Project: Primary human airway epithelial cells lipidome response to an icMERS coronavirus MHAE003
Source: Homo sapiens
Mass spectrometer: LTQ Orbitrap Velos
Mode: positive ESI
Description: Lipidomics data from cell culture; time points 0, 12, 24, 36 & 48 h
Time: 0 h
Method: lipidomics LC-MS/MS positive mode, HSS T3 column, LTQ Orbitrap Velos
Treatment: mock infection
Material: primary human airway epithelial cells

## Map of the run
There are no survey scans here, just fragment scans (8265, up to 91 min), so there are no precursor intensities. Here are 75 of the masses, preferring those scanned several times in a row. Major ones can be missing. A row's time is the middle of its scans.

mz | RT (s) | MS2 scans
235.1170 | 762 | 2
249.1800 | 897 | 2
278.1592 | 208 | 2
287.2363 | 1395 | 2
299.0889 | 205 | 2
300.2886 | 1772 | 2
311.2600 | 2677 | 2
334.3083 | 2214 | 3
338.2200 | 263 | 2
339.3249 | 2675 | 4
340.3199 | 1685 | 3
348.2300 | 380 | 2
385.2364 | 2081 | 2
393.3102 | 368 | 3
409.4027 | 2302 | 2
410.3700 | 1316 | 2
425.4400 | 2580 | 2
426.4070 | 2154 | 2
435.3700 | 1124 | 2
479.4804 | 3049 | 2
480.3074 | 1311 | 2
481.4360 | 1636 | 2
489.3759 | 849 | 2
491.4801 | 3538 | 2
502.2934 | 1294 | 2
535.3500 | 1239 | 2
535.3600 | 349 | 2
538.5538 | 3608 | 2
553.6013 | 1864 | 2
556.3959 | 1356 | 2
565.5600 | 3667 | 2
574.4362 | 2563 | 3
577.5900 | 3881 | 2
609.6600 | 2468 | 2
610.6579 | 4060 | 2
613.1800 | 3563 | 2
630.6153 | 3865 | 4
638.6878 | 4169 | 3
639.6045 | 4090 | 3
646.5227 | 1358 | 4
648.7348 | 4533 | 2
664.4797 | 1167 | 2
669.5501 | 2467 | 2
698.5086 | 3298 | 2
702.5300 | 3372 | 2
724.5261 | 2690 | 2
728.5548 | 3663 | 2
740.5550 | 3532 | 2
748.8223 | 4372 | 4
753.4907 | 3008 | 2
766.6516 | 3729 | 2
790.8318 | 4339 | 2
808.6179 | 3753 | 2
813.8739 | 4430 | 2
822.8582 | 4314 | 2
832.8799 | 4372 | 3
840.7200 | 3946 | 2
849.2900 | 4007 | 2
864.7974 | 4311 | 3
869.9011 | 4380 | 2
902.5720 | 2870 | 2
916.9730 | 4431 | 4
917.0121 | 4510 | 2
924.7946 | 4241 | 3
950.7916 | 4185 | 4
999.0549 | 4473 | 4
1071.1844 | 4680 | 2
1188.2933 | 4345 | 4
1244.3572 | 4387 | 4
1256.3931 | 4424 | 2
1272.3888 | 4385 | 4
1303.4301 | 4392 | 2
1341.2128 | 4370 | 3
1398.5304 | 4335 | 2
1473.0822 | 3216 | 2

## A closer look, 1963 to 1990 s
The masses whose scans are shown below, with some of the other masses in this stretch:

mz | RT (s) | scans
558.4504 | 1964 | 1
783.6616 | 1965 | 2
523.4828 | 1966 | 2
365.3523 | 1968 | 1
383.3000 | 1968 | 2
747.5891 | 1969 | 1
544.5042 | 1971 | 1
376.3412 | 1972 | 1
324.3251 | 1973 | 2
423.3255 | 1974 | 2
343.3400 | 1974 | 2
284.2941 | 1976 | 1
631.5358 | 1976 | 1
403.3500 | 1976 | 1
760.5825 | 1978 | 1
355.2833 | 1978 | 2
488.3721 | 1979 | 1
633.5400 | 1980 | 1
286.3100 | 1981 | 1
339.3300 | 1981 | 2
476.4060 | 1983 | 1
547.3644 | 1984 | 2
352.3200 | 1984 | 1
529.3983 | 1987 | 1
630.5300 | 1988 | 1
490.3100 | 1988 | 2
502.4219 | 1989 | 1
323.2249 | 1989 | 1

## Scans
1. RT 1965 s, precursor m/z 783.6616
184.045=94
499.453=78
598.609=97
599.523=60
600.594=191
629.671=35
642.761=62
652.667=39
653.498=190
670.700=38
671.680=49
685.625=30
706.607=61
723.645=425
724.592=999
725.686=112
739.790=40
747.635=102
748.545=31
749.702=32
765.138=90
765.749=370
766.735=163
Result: Neutral losses: C3H9N to 724.592, C2H4O2 to 723.645.

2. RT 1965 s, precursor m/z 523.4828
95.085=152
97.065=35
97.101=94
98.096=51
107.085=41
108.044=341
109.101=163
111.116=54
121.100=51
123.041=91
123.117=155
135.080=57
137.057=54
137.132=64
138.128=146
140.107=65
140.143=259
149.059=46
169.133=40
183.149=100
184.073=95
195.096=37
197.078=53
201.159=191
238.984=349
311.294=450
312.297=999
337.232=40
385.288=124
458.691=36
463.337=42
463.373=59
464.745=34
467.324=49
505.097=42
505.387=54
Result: By mass alone: 140.143 C9H18N+, 138.128 C9H16N+, 137.132 C10H17+, 123.117 C9H15+, 111.116 C8H15+, 109.101 C8H13+, 98.096 C6H12N+, 97.101 C7H13+, 95.085 C7H11+.

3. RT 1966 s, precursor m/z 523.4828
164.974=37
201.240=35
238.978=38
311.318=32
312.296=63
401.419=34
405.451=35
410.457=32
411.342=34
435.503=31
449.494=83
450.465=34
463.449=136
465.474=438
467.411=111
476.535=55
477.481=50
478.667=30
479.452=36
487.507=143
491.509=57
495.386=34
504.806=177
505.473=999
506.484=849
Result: Neutral losses: H2O to 505.473, HCl to 487.507.

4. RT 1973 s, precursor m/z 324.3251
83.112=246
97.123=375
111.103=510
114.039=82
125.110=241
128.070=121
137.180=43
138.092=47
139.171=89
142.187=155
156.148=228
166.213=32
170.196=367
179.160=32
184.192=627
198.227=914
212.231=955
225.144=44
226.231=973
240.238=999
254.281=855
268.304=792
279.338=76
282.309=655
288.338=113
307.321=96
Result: Ion formula C21H42NO+; adduct and structure open. A better scan would help confirm this. Much of the strong signal is not assigned to this ion.

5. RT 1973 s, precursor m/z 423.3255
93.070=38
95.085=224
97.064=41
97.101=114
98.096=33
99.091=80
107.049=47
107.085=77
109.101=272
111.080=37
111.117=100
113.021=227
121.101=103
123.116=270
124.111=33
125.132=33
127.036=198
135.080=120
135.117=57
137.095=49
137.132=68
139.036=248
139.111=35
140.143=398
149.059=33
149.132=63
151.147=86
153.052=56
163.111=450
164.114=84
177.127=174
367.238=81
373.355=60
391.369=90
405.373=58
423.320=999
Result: By mass alone: 151.147 C11H19+, 149.132 C11H17+, 140.143 C9H18N+, 137.132 C10H17+, 135.117 C10H15+, 125.132 C9H17+, 124.111 C8H14N+, 123.116 C9H15+, 121.101 C9H13+, 111.117 C8H15+, 109.101 C8H13+, 107.085 C8H11+, 99.091 C5H11N2+, 98.096 C6H12N+, 97.101 C7H13+, 95.085 C7H11+, 93.070 C7H9+.

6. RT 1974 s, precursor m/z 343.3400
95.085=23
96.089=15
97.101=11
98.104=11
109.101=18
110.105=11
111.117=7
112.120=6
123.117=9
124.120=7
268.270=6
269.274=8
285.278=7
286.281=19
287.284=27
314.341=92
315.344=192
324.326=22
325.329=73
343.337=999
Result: By mass alone: 109.101 C8H13+, 97.101 C7H13+, 95.085 C7H11+.

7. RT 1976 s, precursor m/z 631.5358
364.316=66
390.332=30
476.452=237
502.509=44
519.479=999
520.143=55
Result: Likely inorganic or metal-containing ion. A better scan would help confirm this.

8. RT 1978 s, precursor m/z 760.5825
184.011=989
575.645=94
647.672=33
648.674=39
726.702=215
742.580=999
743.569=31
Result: Tentative composition C42H83NO8P+. A better scan would help confirm this. Much of the strong signal is not assigned to this ion.

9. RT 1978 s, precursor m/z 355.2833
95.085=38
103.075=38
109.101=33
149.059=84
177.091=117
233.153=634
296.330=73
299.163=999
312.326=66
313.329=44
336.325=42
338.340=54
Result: Tentative composition C21H39O4+. A better scan would help confirm this.

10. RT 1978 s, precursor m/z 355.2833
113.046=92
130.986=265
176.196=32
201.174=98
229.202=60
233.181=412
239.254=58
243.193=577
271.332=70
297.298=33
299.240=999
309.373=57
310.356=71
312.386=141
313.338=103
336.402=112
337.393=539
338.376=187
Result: Tentative composition C21H39O4+. A better scan would help confirm this. Much of the strong signal is not assigned to this ion.

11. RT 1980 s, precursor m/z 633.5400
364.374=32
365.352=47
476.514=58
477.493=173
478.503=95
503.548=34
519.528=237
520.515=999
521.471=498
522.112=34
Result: Likely inorganic or metal-containing ion.

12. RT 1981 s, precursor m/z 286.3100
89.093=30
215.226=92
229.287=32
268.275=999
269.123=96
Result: Tentative composition C18H40NO+. A better scan would help confirm this.

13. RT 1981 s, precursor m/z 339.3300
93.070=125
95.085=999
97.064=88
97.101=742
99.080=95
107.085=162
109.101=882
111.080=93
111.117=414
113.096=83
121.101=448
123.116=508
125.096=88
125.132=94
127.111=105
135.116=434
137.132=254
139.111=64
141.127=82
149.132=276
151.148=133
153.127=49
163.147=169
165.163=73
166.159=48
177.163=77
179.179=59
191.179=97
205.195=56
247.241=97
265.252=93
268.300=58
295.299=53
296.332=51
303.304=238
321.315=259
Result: By mass alone: 137.132 C10H17+, 135.116 C10H15+, 125.132 C9H17+, 123.116 C9H15+, 121.101 C9H13+, 111.117 C8H15+, 111.080 C7H11O+, 109.101 C8H13+, 107.085 C8H11+, 97.101 C7H13+, 95.085 C7H11+, 93.070 C7H9+.

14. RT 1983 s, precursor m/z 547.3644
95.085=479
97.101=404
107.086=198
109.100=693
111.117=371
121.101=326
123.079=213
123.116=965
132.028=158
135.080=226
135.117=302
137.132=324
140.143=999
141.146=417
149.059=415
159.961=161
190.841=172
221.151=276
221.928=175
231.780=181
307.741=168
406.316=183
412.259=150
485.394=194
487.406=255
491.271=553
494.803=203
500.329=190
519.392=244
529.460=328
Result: By mass alone: 140.143 C9H18N+, 137.132 C10H17+, 135.117 C10H15+, 123.116 C9H15+, 121.101 C9H13+, 111.117 C8H15+, 109.100 C8H13+, 107.086 C8H11+, 97.101 C7H13+, 95.085 C7H11+.

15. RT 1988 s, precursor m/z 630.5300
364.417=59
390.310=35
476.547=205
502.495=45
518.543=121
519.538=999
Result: Likely inorganic or metal-containing ion. A better scan would help confirm this.

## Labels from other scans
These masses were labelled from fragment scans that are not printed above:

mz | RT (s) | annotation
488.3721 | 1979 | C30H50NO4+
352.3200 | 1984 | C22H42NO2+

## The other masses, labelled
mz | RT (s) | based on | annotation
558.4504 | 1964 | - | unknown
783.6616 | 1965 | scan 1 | unknown
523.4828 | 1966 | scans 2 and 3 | unknown
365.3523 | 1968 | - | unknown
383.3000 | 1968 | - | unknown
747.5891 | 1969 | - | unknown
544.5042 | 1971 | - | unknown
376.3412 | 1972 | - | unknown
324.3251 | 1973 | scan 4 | probably C21H42NO+ (the spectrum may be mixed)
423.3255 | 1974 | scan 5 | unknown
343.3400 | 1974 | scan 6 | unknown
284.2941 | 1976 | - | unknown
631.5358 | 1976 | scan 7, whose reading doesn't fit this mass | unknown
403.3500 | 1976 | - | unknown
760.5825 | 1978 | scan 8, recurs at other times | tentatively C42H83NO8P+ (the spectrum may be mixed) (perhaps background, or a peak's tail)
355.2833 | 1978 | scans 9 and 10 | tentatively C21H39O4+
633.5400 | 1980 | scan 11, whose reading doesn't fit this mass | unknown
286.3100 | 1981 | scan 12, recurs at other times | tentatively C18H40NO+ (perhaps background, or a peak's tail)
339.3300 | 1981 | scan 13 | unknown
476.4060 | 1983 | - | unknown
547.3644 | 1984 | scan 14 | unknown
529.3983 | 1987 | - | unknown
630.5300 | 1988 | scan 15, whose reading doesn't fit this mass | unknown
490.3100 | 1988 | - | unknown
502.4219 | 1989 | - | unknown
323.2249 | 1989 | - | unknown